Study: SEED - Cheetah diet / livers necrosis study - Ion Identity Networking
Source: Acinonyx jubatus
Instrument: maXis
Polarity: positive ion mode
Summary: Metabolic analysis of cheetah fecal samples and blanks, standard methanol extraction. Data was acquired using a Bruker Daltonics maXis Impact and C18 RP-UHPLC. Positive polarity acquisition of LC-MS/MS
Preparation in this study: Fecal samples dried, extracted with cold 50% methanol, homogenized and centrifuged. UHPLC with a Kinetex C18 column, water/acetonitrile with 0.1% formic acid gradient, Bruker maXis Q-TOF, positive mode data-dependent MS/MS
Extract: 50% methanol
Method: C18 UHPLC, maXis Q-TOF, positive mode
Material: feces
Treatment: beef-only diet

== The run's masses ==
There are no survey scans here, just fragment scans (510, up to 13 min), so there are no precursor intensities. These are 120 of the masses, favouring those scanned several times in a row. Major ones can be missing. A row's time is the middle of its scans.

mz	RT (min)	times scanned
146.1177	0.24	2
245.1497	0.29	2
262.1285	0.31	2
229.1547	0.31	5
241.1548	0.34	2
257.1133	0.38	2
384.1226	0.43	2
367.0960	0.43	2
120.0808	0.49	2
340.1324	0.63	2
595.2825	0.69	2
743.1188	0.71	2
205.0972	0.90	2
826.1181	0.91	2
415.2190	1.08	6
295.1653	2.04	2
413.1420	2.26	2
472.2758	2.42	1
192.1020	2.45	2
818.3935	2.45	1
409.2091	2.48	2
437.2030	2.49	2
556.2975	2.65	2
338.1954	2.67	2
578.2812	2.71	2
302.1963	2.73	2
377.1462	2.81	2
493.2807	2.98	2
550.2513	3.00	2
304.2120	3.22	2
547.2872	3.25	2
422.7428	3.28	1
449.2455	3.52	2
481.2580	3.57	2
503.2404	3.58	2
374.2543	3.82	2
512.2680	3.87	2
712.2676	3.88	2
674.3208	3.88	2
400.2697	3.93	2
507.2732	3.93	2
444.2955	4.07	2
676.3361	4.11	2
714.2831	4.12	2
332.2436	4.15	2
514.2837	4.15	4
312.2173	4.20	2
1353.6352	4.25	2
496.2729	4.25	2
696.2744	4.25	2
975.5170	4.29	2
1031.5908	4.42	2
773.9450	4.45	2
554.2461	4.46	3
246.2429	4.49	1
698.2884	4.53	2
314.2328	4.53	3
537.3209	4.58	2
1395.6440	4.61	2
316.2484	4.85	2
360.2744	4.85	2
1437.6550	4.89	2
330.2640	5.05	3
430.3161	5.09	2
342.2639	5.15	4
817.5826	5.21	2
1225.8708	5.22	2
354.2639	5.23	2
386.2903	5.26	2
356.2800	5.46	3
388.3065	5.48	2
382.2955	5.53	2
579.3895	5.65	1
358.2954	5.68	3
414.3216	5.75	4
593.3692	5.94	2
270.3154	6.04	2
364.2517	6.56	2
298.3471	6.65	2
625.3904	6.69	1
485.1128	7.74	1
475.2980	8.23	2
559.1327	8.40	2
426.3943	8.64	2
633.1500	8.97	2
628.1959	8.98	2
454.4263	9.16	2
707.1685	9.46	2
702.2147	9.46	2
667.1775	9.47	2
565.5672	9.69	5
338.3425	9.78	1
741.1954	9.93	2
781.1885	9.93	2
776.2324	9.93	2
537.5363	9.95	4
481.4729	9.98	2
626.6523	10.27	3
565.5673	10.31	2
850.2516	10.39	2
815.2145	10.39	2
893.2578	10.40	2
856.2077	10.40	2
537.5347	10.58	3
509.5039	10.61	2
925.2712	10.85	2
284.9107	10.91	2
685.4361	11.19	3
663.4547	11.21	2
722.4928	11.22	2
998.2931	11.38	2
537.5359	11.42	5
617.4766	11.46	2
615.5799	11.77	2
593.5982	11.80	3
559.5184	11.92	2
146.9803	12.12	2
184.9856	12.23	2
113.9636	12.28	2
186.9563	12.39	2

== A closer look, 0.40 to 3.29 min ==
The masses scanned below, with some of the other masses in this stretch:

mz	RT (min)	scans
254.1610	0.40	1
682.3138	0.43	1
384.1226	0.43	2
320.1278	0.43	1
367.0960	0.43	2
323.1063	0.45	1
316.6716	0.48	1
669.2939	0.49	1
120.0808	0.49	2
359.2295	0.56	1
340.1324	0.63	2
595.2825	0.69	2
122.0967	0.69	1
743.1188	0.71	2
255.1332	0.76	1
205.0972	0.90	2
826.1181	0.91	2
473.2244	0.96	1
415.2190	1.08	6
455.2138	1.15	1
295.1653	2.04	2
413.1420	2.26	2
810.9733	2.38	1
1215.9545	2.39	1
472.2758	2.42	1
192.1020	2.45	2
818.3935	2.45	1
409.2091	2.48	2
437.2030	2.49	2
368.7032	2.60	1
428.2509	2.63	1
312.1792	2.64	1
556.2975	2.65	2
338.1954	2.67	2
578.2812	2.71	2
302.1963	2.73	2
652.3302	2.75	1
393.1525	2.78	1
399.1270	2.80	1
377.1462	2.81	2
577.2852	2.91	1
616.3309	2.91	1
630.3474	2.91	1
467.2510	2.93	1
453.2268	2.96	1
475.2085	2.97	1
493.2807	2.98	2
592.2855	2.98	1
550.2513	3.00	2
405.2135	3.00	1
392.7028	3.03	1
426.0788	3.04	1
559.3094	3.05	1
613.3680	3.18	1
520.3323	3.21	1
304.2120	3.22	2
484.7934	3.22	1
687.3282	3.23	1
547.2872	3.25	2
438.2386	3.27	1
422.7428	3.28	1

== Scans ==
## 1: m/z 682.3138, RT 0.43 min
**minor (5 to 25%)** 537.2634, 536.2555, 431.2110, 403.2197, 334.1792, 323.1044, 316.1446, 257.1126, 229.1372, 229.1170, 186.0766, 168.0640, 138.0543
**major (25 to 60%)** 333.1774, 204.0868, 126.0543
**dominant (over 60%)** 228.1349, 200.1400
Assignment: Likely formula C27H47N5O15 ([M+H]+, ion C27H48N5O15+).

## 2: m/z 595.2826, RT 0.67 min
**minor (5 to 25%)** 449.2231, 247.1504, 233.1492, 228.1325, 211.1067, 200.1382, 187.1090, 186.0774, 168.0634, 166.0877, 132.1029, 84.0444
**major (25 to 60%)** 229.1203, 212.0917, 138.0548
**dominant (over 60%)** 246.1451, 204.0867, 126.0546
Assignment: Assigned ions: 246.1451 C10H20N3O4+, 204.0867 C8H14NO5+, 126.0546 C6H8NO2+. Likely formula C24H42N4O13 ([M+H]+, ion C24H43N4O13+).

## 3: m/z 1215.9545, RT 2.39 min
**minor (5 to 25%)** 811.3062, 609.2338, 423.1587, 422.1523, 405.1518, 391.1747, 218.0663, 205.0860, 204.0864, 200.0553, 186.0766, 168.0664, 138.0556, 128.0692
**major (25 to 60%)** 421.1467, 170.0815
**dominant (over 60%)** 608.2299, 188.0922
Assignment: Low-mass fragments fit 170.0815 C8H12NO3+, 138.0556 C7H8NO2+.

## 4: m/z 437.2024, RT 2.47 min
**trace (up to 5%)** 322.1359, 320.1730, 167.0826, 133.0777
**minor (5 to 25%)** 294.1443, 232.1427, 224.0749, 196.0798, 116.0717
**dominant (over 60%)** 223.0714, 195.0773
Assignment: Tentative composition C20H29N4O7+.

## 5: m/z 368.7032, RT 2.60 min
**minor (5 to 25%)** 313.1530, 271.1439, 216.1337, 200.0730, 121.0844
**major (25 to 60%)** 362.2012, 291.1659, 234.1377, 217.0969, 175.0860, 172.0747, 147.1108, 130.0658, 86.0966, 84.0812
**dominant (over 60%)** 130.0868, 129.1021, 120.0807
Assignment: Low-mass fragments fit 130.0868 C6H12NO2+, 129.1021 C6H13N2O+, 120.0807 C8H10N+, 86.0966 C5H12N+, 84.0812 C5H10N+. Possible markers: 120.0807 (phenylalanine immonium), 86.0966 (leucine or isoleucine immonium), 84.0812 (lysine or pipecolate immonium).

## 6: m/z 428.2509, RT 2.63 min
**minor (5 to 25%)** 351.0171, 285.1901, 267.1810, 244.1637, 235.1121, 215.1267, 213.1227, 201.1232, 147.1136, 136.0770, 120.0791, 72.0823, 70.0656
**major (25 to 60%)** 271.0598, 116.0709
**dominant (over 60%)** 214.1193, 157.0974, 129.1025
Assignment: [M+H]+ of C19H33N5O6; a weak lead is CC(C)C(NC(=O)CN)C(=O)NCC(=O)NC(C(=O)N1CCCC1C(=O)O)C(C)C or something close to it. Class: Polypeptides.

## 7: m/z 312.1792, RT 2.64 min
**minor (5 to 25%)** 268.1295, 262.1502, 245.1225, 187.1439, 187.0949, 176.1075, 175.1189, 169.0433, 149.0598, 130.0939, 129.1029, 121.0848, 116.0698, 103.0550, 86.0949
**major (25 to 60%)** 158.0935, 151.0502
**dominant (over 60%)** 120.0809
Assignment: Low-mass fragments fit 120.0809 C8H10N+. Possible markers: 120.0809 (phenylalanine immonium).

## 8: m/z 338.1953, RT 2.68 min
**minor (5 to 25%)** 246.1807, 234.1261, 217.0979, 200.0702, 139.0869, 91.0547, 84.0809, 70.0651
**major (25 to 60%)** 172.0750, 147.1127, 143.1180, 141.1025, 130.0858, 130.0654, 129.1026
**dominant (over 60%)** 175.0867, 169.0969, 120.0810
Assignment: Low-mass fragments fit 147.1127 C6H15N2O2+, 143.1180 C7H15N2O+, 141.1025 C7H13N2O+, 130.0654 C9H8N+, 120.0810 C8H10N+. Possible markers: 130.0654 (indole methylene), 120.0810 (phenylalanine immonium).

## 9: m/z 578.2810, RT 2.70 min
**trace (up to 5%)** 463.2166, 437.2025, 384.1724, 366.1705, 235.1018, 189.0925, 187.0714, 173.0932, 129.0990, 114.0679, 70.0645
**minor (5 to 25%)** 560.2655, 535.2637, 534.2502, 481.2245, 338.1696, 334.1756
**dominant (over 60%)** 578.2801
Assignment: Assigned product ions: 463.2166 C20H32N4NaO7+, 338.1696 C14H25N3NaO5+, 334.1756 C17H24N3O4+, 235.1018 C5H16N4NaO5+, 187.0714 C7H11N2O4+, 70.0645 C4H8N+. Likely formula C25H41N5O9 ([M+Na]+, ion C25H41N5NaO9+).

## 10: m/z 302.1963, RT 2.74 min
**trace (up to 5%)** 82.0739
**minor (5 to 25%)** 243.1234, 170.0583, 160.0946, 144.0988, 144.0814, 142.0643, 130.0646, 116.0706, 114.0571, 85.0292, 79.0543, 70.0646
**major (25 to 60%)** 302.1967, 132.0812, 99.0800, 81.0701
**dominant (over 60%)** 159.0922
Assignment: Tentative composition C15H28NO5+. This scan alone may not settle the call.

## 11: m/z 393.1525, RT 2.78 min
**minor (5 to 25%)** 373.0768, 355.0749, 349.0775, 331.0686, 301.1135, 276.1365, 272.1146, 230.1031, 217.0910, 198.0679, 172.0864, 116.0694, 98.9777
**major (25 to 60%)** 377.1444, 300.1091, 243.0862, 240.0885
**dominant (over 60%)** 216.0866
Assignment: Likely formula C16H20N6O6 ([M+H]+, ion C16H21N6O6+). This scan alone may not settle the call.
Chance of each structure for C16H20N6O6 [M+H]+: COC(=O)NC(C(=O)OC)C(O)Cc1c(C)nc2n(C)c3nc[nH]c3c(=O)n12, p=0.39; something else, p=0.61

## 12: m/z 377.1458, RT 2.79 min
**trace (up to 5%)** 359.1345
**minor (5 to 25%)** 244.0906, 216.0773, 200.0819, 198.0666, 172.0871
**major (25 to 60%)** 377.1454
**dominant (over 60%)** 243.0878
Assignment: Fragment formulas: 243.0878 C12H11N4O2+, 200.0819 C11H10N3O+, 198.0666 C11H8N3O+, 172.0871 C10H10N3+. Riboflavin, C17H20N4O6, [M+H]+, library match (level 2). SMILES Cc1cc2nc3c(=O)[nH]c(=O)nc-3n(CC(O)C(O)C(O)CO)c2cc1C

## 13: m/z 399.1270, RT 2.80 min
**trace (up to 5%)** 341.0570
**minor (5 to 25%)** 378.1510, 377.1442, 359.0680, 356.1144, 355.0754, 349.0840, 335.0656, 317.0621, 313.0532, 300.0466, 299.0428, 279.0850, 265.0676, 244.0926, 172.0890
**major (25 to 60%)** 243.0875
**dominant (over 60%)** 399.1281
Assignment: Elutes with scan 12, and together they fit one molecule, C17H20N4O6, as [M+H]+ there and [M+Na]+ here. [M+Na]+ of C17H20N4O6; best candidate, uncertain: Riboflavin, Cc1cc2nc3c(=O)[nH]c(=O)nc-3n(CC(O)C(O)C(O)CO)c2cc1C.
Chance of each structure for C17H20N4O6 [M+Na]+: Riboflavin, Cc1cc2nc3c(=O)[nH]c(=O)nc-3n(CC(O)C(O)C(O)CO)c2cc1C, p=0.58; something else, p=0.42

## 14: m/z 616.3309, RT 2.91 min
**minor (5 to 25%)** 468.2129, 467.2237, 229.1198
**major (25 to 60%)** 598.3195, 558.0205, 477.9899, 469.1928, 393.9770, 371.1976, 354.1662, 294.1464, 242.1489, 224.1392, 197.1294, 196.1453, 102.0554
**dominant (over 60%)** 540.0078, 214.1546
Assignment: Likely formula C26H45N7O10 ([M+H]+, ion C26H46N7O10+). This scan alone may not settle the call.
Chance of each structure for C26H45N7O10 [M+H]+: CC(C)CC(NC(=O)C(CCC(=O)O)NC(=O)C(CCC(N)=O)NC(=O)C(NC(=O)C(N)CCC(N)=O)C(C)C)C(=O)O (in silico), p=0.12; CCC(C)C(NC(=O)C(CCC(=O)O)NC(=O)C(CCC(N)=O)NC(=O)C(NC(=O)C(N)CCC(N)=O)C(C)C)C(=O)O (in silico), p=0.03; something else, p=0.85

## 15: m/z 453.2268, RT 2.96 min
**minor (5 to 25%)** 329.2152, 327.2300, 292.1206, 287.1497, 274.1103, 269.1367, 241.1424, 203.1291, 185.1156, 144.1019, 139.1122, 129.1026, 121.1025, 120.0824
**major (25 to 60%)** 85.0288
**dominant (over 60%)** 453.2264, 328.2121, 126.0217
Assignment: Likely formula C19H36N2O8S ([M+H]+, ion C19H37N2O8S+).
Chance of each structure for C19H36N2O8S [M+H]+: C[N+](C)(C)CC(CC(=O)[O-])OC(=O)CCCCCCCCC(=O)NCCS(=O)(=O)O (in silico), p=0.21; something else, p=0.79

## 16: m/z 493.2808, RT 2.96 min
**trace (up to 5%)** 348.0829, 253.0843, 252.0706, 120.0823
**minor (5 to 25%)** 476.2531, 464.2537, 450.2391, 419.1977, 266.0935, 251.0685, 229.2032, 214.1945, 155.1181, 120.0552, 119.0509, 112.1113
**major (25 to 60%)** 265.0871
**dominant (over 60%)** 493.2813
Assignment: Ion formula C28H37N4O4+; adduct and structure open.

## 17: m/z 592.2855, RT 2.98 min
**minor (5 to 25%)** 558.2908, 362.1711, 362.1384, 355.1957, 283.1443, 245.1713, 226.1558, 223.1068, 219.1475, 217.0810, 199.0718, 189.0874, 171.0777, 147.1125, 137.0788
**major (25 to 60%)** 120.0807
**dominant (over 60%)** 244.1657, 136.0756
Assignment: Low-mass fragments fit 147.1125 C6H15N2O2+, 136.0756 C8H10NO+, 120.0807 C8H10N+. Possible markers: 136.0756 (tyrosine immonium), 120.0807 (phenylalanine immonium).

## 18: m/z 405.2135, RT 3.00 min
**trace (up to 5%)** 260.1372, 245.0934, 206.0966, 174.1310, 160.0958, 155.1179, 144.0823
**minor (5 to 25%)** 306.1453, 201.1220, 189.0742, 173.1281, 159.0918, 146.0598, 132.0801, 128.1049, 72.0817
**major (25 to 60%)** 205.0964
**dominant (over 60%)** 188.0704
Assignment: Fragment formulas: 205.0964 C11H13N2O2+, 188.0704 C11H10NO2+, 173.1281 C8H17N2O2+. [M+H]+ of C20H28N4O5; probably CC(C)C(N)C(=O)NC(C(=O)NC(Cc1c[nH]c2ccccc12)C(=O)O)C(C)O or a near isomer.

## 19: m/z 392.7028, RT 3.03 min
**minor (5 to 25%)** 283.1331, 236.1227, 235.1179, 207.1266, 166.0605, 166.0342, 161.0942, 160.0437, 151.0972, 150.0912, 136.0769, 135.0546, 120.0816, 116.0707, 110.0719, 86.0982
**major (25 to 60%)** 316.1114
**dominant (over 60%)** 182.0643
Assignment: Low-mass fragments fit 166.0605 C7H8N3O2+, 150.0912 C9H12NO+, 116.0707 C5H10NO2+.

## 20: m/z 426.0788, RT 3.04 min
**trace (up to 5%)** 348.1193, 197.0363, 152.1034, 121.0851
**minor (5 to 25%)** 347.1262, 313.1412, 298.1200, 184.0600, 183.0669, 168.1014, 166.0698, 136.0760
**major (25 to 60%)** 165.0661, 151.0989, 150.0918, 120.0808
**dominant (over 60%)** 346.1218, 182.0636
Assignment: Peaks explained: 346.1218 C17H20N3O3S+, 182.0636 C9H12NOS+, 165.0661 C8H9N2O2+, 150.0918 C9H12NO+. Likely formula C17H19N3O6S2 ([M+H]+, ion C17H20N3O6S2+).

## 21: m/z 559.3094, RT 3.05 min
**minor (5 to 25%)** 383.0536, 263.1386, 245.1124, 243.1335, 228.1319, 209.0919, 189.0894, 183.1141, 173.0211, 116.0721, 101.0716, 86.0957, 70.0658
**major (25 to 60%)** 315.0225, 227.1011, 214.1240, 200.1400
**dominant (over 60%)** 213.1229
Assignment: Likely formula C24H42N6O9 ([M+H]+, ion C24H43N6O9+). This scan alone may not settle the call.

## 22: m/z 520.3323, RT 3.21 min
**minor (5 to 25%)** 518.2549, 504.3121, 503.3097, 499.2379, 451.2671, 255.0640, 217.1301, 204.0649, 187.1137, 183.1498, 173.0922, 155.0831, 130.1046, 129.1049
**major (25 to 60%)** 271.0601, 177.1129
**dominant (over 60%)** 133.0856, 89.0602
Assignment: Likely undecaethylene glycol, OCCOCCOCCOCCOCCOCCOCCOCCOCCOCCOCCO (C22H46O12, [M+NH4]+). Class: Organooxygen compounds.
Chance of each structure for C22H46O12 [M+NH4]+: undecaethylene glycol, OCCOCCOCCOCCOCCOCCOCCOCCOCCOCCOCCO, p=0.71; something else, p=0.29

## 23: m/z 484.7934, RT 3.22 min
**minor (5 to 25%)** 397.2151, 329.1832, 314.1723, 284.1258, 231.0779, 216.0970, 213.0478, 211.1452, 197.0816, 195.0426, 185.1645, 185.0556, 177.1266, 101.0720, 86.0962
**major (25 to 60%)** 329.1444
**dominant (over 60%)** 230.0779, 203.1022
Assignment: Low-mass fragments fit 86.0962 C5H12N+.

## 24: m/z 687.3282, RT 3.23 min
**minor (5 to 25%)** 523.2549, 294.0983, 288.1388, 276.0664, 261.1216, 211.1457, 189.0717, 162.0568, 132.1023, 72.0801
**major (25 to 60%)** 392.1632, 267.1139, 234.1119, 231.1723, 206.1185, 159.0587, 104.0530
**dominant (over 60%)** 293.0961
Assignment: Low-mass fragments fit 132.1023 C6H14NO2+.

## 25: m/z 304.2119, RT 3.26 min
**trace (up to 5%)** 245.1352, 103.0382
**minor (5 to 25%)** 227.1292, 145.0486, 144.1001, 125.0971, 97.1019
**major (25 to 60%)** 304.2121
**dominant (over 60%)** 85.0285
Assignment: Ranked ion formulas (unconfirmed): C15H30NO5+ 0.11. Low-mass fragments fit 85.0285 C4H5O2+.

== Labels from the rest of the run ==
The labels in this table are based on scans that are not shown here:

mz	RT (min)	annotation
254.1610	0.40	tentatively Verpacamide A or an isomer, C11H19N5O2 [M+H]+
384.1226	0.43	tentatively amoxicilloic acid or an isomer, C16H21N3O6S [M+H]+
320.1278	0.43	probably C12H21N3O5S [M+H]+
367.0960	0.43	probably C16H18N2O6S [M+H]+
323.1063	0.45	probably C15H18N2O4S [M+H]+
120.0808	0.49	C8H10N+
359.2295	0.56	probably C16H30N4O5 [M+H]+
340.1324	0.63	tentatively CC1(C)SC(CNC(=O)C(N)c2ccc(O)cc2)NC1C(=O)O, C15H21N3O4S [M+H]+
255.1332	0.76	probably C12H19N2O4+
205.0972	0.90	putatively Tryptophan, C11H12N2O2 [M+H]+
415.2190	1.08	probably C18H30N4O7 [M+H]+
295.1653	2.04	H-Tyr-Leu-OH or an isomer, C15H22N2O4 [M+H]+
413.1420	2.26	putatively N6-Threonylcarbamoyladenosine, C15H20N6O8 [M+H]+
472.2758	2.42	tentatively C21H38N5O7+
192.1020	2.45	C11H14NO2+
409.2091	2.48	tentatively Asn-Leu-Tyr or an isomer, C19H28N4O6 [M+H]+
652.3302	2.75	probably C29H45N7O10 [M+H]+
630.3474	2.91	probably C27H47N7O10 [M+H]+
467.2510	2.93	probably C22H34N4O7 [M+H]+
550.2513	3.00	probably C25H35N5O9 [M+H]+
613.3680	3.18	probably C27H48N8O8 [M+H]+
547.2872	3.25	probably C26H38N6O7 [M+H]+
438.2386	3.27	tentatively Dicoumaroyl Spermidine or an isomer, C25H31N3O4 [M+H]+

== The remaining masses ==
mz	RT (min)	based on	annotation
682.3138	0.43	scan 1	probably C27H47N5O15 [M+H]+
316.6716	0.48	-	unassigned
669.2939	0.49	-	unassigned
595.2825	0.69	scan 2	probably C24H42N4O13 [M+H]+
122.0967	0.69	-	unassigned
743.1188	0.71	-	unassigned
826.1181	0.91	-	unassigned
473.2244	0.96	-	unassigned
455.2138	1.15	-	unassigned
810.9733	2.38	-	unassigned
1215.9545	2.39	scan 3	unassigned
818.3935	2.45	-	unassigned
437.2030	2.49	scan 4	tentatively C20H29N4O7+
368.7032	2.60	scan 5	unassigned
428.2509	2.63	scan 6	tentatively CC(C)C(NC(=O)CN)C(=O)NCC(=O)NC(C(=O)N1CCCC1C(=O)O)C(C)C or an isomer, C19H33N5O6 [M+H]+
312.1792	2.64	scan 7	unassigned
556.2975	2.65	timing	probably [M+H]+ of the molecule that gives 578.2812 (C25H41N5O9)
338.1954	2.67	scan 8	unassigned
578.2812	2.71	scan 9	probably C25H41N5O9 [M+Na]+
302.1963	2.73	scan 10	tentatively C15H28NO5+
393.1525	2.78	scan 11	probably C16H20N6O6 [M+H]+
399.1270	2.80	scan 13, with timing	probably [M+Na]+ of the molecule that gives 377.1462 (putatively Riboflavin)
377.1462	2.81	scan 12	putatively Riboflavin, C17H20N4O6 [M+H]+
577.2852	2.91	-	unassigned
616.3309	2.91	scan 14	probably C26H45N7O10 [M+H]+
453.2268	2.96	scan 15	probably C19H36N2O8S [M+H]+
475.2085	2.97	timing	probably [M+Na]+ of the molecule that gives 453.2268 (C19H36N2O8S)
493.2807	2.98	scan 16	C28H37N4O4+
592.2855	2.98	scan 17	unassigned
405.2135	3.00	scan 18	likely CC(C)C(N)C(=O)NC(C(=O)NC(Cc1c[nH]c2ccccc12)C(=O)O)C(C)O or an isomer, C20H28N4O5 [M+H]+
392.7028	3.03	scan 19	unassigned
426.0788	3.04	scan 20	probably C17H19N3O6S2 [M+H]+
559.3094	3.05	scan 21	probably C24H42N6O9 [M+H]+
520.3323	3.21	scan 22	likely undecaethylene glycol, C22H46O12 [M+NH4]+, usually a lab contaminant
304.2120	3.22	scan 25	unassigned
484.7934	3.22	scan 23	unassigned
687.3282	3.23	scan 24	unassigned
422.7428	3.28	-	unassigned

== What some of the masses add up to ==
- At 2.71 min, 2 masses probably come from one molecule, C25H41N5O9: 578.2812 [M+Na]+ and 556.2975 [M+H]+.
- At 2.81 min, 2 masses probably come from one molecule, putatively Riboflavin (C17H20N4O6): 377.1462 [M+H]+ and 399.1270 [M+Na]+.
- At 2.96 min, 2 masses probably come from one molecule, C19H36N2O8S: 453.2268 [M+H]+ and 475.2085 [M+Na]+.